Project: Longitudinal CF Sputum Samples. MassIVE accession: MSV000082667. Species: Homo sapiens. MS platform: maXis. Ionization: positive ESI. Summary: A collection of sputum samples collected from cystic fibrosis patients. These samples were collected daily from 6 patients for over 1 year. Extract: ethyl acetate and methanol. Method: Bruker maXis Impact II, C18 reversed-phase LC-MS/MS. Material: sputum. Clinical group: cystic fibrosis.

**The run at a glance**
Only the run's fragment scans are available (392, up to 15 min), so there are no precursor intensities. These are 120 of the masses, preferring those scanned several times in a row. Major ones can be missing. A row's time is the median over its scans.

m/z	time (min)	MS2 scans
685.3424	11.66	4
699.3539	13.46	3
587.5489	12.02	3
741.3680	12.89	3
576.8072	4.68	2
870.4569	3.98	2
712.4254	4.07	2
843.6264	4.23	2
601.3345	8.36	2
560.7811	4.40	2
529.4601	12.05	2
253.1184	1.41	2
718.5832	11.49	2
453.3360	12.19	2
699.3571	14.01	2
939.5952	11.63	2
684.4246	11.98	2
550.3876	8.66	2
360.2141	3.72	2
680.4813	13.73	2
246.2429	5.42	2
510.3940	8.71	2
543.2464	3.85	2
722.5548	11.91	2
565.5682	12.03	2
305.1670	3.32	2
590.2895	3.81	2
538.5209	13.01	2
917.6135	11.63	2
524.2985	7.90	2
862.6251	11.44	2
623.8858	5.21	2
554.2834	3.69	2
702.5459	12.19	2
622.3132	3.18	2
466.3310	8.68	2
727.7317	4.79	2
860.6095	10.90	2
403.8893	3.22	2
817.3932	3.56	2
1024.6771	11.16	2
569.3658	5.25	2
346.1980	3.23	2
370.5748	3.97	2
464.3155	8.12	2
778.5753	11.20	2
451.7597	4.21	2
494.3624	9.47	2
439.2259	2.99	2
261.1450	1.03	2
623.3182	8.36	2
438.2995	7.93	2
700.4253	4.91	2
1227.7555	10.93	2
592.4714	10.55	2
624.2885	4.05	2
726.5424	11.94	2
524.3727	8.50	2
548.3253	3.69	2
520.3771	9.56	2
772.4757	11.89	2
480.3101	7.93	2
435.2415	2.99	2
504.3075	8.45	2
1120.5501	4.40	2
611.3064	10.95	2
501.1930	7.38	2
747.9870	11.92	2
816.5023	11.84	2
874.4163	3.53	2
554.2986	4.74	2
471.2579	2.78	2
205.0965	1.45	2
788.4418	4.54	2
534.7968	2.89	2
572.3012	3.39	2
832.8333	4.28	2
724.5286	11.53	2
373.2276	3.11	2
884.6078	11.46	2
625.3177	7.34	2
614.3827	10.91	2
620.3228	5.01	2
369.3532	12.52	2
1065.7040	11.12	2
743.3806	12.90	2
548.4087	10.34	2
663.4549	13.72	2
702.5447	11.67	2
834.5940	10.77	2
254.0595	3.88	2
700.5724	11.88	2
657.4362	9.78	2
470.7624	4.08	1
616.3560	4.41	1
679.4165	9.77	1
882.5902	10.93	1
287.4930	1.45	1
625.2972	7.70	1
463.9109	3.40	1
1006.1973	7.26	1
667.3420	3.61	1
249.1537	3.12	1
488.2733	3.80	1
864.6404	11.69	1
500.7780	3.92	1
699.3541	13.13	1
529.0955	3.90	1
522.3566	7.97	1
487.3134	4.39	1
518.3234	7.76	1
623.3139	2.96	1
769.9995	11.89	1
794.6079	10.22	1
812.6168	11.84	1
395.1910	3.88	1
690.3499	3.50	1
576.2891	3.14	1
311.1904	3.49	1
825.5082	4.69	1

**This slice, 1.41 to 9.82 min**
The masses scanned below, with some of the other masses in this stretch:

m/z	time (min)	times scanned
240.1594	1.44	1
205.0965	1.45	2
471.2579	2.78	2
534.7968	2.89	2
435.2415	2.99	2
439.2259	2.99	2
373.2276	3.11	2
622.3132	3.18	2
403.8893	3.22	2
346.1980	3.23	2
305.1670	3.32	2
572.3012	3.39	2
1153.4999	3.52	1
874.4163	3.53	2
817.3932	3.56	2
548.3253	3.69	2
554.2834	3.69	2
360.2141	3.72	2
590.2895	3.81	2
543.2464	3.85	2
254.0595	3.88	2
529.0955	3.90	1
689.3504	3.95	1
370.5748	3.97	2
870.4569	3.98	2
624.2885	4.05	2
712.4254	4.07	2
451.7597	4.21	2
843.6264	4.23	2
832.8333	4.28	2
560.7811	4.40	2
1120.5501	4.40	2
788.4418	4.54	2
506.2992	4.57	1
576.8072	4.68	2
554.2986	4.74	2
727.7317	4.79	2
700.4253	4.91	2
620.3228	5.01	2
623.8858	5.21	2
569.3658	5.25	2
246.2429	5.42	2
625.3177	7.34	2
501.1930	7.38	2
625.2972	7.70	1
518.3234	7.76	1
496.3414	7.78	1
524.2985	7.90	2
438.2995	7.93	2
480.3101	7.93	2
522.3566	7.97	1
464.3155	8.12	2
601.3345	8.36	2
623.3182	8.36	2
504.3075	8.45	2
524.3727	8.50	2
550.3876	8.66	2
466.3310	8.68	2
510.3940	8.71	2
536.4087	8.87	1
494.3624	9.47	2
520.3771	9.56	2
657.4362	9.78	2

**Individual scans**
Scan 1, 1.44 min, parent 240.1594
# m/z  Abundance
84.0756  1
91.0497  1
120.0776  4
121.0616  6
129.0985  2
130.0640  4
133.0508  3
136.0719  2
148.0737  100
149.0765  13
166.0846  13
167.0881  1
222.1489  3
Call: Best ion formula, uncertain: C13H22NO3+. Another ion of the same compound would help confirm this. Some main peaks are unassigned, so the spectrum may be mixed.

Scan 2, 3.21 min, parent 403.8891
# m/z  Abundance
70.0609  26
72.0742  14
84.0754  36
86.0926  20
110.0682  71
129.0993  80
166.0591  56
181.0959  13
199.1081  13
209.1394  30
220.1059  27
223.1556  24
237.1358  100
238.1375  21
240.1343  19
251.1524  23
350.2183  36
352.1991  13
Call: Not annotated.

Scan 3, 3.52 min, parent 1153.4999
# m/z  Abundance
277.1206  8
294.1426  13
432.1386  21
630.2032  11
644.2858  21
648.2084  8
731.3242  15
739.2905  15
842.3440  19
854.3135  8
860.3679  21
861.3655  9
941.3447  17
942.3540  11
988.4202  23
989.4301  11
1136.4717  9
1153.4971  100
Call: Losses from the precursor: NH3 to 1136.4717.

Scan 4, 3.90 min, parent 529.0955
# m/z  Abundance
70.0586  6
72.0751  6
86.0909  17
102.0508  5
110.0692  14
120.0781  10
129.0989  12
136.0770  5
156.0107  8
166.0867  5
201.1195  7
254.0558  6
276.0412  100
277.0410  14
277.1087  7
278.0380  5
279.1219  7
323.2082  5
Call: Best ion formula, uncertain: C20H22N6NaO6S2+. (p = 0.63).
Peak formulas, by exact mass:
- 166.0867 C9H12NO2+
- 156.0107 C6H6NO2S+
- 120.0781 C6H11NNa+
- 110.0692 C3H9N3Na+

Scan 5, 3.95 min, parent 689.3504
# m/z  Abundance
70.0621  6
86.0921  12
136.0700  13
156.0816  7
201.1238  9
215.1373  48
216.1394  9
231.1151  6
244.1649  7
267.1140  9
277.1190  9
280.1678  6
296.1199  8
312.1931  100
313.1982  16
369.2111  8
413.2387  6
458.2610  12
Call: C33H49N6O10+; most likely C33H48N6O10 as [M+H]+. No structure assigned. A better scan would help confirm this. (p = 0.84).
Ranked candidates for C33H48N6O10 [M+H]+:
- CC(C)C(NC(=O)C1CCCN1C(=O)C1CCCN1C(=O)C(NC(=O)C(Cc1ccccc1)NC(=O)C(N)CCC(=O)O)C(C)O)C(=O)O (in silico) 17%
- none of these 83%
Peak formulas, by exact mass:
- 458.2610 C20H36N5O7+
- 369.2111 C16H33O9+
- 296.1199 C8H18N5O7+
- 267.1140 C16H15N2O2+
- 244.1649 C11H22N3O3+
- 201.1238 C9H17N2O3+
- 156.0816 C11H10N+

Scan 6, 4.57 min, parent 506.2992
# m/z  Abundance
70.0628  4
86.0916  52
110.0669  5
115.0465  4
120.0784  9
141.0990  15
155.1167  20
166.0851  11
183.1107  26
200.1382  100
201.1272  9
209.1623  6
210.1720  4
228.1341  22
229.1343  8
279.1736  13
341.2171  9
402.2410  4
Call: C25H40N5O6+; most likely C25H39N5O6 as [M+H]+. No structure assigned.

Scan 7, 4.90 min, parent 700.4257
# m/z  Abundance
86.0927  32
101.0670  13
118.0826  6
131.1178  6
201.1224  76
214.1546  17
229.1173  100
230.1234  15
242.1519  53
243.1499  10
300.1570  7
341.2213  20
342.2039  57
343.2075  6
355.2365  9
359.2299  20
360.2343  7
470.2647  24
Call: Ion formula C32H58N7O10+; adduct and structure open. (p = 0.91). Likely class: Carboxylic acids and derivatives.
Peak formulas, by exact mass:
- 359.2299 C16H31N4O5+
- 342.2039 C17H24N7O+
- 300.1570 C14H18N7O+
- 243.1499 C15H19N2O+
- 229.1173 C8H15N5O3+•
- 214.1546 C10H20N3O2+
- 131.1178 C6H15N2O+

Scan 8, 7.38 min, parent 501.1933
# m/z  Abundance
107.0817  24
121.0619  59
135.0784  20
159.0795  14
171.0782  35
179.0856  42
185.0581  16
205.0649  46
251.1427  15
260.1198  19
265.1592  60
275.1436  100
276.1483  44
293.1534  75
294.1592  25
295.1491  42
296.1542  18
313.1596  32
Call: [M+H]+, C25H31F3O5S, C1(C)CC2C3CC(F)C4=CC(=O)C=CC4(C)C3(F)C(O)CC2(C)C1(OC(=O)CC)C(=O)SCF, Fluticasone propionate [level 2] Stereochemistry is not determined. Belongs to Lipids and lipid-like molecules / Steroids and steroid derivatives.
Peak formulas, by exact mass:
- 293.1534 C20H21O2+
- 251.1427 C18H19O+
- 205.0649 C15H9O+
- 185.0581 C10H8F3+
- 179.0856 C14H11+
- 159.0795 C11H11O+

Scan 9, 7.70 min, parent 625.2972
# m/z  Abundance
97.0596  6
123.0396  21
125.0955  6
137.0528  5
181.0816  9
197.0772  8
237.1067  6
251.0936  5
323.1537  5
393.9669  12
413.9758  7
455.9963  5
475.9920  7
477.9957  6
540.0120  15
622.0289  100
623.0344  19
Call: Best ion formula, uncertain: C29H42N6NaO8+. The call may need more than this one scan. Some main peaks are unassigned, so the spectrum may be mixed.

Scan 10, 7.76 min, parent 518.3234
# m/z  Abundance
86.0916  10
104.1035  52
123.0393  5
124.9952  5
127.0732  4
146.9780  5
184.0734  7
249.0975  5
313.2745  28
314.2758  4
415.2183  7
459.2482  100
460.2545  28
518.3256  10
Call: Likely the lipid LPC 16:0 (C24H50NO7P, [M+Na]+). (p = 0.84).
Peak formulas, by exact mass:
- 518.3256 precursor
- 459.2482 C21H41NaO7P+ (C3H9N lost)
- 313.2745 C19H37O3+
- 127.0732 C5H12NaO2+

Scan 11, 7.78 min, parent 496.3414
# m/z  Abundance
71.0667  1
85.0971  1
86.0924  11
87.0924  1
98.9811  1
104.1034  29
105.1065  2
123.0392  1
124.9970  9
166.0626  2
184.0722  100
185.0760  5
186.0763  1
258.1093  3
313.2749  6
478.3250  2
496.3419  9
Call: Comes out with scan 10, and the two masses fit one molecule, C24H50NO7P, as [M+Na]+ there and [M+H]+ here. The ion is then C24H51NO7P+.
Peak formulas, by exact mass:
- 496.3419 precursor
- 313.2749 C19H37O3+ (C5H14NO4P lost)

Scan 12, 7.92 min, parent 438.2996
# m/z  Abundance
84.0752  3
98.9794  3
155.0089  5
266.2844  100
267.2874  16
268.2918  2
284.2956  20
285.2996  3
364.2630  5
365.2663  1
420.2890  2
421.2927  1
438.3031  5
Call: LPE O-16:1, C21H44NO6P, [M+H]+ (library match). Compound class: ether lysophosphatidylethanolamine.
Peak formulas, by exact mass:
- 438.3031 precursor
- 420.2890 C21H43NO5P+ (H2O lost)
- 284.2956 C18H38NO+ (C3H7O5P lost)
- 266.2844 C18H36N+ (C3H9O6P lost)

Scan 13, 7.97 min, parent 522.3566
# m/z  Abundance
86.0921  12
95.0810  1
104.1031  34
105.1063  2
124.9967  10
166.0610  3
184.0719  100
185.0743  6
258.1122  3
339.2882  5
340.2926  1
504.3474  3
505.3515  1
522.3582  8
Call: Ion formula C26H53NO7P+; adduct and structure open. A better scan would help confirm this.

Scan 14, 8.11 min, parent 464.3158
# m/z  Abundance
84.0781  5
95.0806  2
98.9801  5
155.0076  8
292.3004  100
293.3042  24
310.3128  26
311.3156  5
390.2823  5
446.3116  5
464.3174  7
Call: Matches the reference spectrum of LPE O-18:2: C23H46NO6P, ion [M+H]+.
Peak formulas, by exact mass:
- 464.3174 precursor
- 292.3004 C20H38N+ (C3H9O6P lost)

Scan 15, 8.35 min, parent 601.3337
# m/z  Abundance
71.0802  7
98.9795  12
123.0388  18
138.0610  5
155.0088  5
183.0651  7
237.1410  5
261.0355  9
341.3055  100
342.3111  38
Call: Tentatively the lipid LPI 18:0 (C27H53O12P, [M+H]+). Another ion of the same compound would help confirm this. (p = 0.54).
Peak formulas, by exact mass:
- 341.3055 C21H41O3+
- 183.0651 C9H11O4+

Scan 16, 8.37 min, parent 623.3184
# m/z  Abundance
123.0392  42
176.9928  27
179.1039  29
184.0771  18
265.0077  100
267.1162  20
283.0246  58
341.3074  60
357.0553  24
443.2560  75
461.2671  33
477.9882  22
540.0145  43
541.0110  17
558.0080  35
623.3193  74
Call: Elutes with scan 15, and the two masses fit one molecule, C27H53O12P, as [M+H]+ there and [M+Na]+ here. That would make the ion C27H53NaO12P+.

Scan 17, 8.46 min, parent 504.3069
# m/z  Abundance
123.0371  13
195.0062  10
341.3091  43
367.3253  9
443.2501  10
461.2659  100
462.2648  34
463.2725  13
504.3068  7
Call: Ion formula C23H48NNaO7P+; adduct and structure open. A better scan would help confirm this.

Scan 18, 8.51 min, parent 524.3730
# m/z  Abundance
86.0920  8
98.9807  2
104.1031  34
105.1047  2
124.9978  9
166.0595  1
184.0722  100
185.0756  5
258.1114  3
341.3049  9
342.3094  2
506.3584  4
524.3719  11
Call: Ion formula C26H55NO7P+; adduct and structure open. (p = 0.98). Likely class: Glycerophospholipids. A better scan would help confirm this.
Peak formulas, by exact mass:
- 524.3719 precursor
- 341.3049 C21H41O3+ (C5H14NO4P lost)

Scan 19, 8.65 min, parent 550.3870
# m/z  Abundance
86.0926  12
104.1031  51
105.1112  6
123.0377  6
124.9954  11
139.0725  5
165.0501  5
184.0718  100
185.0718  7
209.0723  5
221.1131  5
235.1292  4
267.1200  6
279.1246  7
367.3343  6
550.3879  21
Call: Best ion formula, uncertain: C28H57NO7P+. A better scan would help confirm this.

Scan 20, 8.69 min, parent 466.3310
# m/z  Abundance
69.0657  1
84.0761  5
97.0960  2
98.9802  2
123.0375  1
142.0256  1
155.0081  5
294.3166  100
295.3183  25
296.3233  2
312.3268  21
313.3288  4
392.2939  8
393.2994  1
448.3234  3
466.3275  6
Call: C23H49NO6P+; most likely C23H48NO6P as [M+H]+. No structure assigned. (p = 0.98). Likely class: Glycerophospholipids.
Ranked candidates for C23H48NO6P [M+H]+:
- CCCCCCCCC=CCCCCCCCCNCCOP(=O)(O)OCC(O)CO (in silico) 9%
- none of these 91%
Peak formulas, by exact mass:
- 466.3275 precursor
- 392.2939 C20H43NO4P+ (C3H6O2 lost)
- 312.3268 C20H42NO+ (C3H7O5P lost)
- 294.3166 C20H40N+ (C3H9O6P lost)

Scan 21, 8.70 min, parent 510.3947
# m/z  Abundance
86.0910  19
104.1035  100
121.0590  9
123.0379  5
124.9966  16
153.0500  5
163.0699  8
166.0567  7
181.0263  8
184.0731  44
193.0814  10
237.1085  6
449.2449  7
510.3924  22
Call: Ion formula C26H57NO6P+; adduct and structure open. Some main peaks are unassigned, so the spectrum may be mixed.

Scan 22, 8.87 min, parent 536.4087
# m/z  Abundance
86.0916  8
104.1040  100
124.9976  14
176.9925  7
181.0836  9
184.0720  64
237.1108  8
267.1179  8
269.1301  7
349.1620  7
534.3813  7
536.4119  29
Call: Best ion formula, uncertain: C28H59NO6P+. The call may need more than this one scan. Some main peaks are unassigned, so the spectrum may be mixed.

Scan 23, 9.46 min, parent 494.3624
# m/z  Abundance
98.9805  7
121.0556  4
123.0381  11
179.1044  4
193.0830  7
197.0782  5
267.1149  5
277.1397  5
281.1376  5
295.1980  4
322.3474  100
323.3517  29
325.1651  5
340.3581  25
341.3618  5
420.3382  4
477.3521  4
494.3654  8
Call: Lipid LPE O-20:1 (C25H52NO6P, [M+H]+); chains and positions are not fixed. (p = 0.93).
Peak formulas, by exact mass:
- 494.3654 precursor
- 340.3581 C22H46NO+ (C3H7O5P lost)
- 322.3474 C22H44N+ (C3H9O6P lost)
- 267.1149 C14H20O3P+

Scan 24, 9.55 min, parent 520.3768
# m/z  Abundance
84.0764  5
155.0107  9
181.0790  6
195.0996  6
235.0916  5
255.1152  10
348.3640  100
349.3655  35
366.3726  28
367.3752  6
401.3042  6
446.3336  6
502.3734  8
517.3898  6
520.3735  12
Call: Likely the lipid LPE O-22:2 (C27H54NO6P, [M+H]+). (p = 0.86).
Peak formulas, by exact mass:
- 520.3735 precursor
- 401.3042 C26H41O3+
- 366.3726 C24H48NO+ (C3H7O5P lost)
- 348.3640 C24H46N+ (C3H9O6P lost)
- 255.1152 C13H20O3P+
- 155.0107 C3H8O5P+

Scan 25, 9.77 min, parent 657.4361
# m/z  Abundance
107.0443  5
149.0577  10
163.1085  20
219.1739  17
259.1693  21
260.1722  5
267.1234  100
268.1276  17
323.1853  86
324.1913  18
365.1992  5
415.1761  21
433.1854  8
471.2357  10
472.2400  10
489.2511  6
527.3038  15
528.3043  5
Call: C39H61O8+; most likely C39H60O8 as [M+H]+. No structure assigned. A better scan would help confirm this. (p = 0.74).
Ranked candidates for C39H60O8 [M+H]+:
- CC(C)(C)c1cc(CCC(=O)OCC(CO)(CO)COC(=O)CCc2cc(C(C)(C)C)c(O)c(C(C)(C)C)c2)cc(C(C)(C)C)c1O 28%
- CC(C)(C)c1cc(CCC(=O)OCC(C)(COC(=O)CCc2cc(C(C)(C)C)c(O)c(C(C)(C)C)c2)C(O)O)cc(C(C)(C)C)c1O 4%
- none of these 68%
Peak formulas, by exact mass:
- 433.1854 C23H29O8+
- 415.1761 C23H27O7+
- 323.1853 C18H27O5+
- 267.1234 C14H19O5+
- 259.1693 C17H23O2+
- 219.1739 C15H23O+

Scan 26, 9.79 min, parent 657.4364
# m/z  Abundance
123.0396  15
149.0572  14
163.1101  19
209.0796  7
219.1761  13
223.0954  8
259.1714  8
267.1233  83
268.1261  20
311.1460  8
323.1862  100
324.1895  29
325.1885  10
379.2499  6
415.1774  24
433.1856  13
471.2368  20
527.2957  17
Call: C39H61O8+; most likely C39H60O8 as [M+H]+. No structure assigned. A better scan would help confirm this. (p = 0.74).
Ranked candidates for C39H60O8 [M+H]+:
- CC(C)(C)c1cc(CCC(=O)OCC(CO)(CO)COC(=O)CCc2cc(C(C)(C)C)c(O)c(C(C)(C)C)c2)cc(C(C)(C)C)c1O 28%
- CC(C)(C)c1cc(CCC(=O)OCC(C)(COC(=O)CCc2cc(C(C)(C)C)c(O)c(C(C)(C)C)c2)C(O)O)cc(C(C)(C)C)c1O 4%
- none of these 68%
Peak formulas, by exact mass:
- 471.2368 C27H35O7+ (C12H26O lost)
- 433.1856 C23H29O8+
- 323.1862 C18H27O5+
- 267.1233 C14H19O5+

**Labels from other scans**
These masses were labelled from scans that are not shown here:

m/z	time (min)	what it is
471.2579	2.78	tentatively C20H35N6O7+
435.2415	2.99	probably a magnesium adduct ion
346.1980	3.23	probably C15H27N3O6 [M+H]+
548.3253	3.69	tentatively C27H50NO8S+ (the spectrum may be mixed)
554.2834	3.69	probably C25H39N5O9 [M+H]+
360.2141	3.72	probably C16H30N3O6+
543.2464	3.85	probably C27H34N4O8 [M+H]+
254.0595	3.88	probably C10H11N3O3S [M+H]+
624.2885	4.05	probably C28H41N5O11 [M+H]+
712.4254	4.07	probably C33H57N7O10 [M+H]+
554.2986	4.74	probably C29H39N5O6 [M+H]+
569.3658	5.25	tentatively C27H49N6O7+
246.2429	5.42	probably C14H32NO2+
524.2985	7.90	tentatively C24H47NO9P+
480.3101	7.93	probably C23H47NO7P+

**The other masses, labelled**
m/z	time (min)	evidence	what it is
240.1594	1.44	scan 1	tentatively C13H22NO3+ (the spectrum may be mixed)
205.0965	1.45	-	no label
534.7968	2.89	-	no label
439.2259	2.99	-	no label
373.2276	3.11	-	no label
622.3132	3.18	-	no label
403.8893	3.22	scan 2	no label
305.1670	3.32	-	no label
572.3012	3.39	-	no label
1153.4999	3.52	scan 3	no label
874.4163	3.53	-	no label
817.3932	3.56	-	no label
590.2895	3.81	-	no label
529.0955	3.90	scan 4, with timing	probably [2M+Na]+ of the molecule that gives 254.0595 (C10H11N3O3S)
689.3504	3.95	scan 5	probably C33H48N6O10 [M+H]+
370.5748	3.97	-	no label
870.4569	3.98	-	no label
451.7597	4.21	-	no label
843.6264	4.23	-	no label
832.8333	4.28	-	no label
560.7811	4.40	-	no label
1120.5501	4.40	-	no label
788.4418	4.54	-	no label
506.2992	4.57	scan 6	probably C25H39N5O6 [M+H]+
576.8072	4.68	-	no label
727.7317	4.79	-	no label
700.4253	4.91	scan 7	C32H58N7O10+
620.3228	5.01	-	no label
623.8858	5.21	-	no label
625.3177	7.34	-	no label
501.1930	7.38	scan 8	putatively Fluticasone propionate, C25H31F3O5S [M+H]+
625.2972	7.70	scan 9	tentatively C29H42N6NaO8+ (the spectrum may be mixed)
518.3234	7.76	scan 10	likely LPC 16:0, C24H50NO7P [M+Na]+
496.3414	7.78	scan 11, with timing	probably [M+H]+ of the molecule that gives 518.3234 (likely LPC 16:0)
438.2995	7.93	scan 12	putatively LPE O-16:1, C21H44NO6P [M+H]+
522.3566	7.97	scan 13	probably C26H53NO7P+
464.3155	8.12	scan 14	putatively LPE O-18:2, C23H46NO6P [M+H]+
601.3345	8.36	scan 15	tentatively LPI 18:0, C27H53O12P [M+H]+
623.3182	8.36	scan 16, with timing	probably [M+Na]+ of the molecule that gives 601.3345 (tentatively LPI 18:0)
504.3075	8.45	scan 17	probably C23H48NNaO7P+
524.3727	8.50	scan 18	probably C26H55NO7P+
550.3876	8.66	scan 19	tentatively C28H57NO7P+
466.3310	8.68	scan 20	probably C23H48NO6P [M+H]+
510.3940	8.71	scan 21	probably C26H57NO6P+ (the spectrum may be mixed)
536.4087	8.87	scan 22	tentatively C28H59NO6P+ (the spectrum may be mixed)
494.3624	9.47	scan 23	LPE O-20:1, C25H52NO6P [M+H]+
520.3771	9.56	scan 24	likely LPE O-22:2, C27H54NO6P [M+H]+
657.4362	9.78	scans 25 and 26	probably C39H60O8 [M+H]+

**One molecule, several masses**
- At 3.88 min, 2 masses probably come from one molecule, C10H11N3O3S: 254.0595 [M+H]+ and 529.0955 [2M+Na]+.
- At 7.76 min, 2 masses probably come from one molecule, likely LPC 16:0 (C24H50NO7P): 518.3234 [M+Na]+ and 496.3414 [M+H]+.
- At 8.36 min, 2 masses probably come from one molecule, tentatively LPI 18:0 (C27H53O12P): 601.3345 [M+H]+ and 623.3182 [M+Na]+.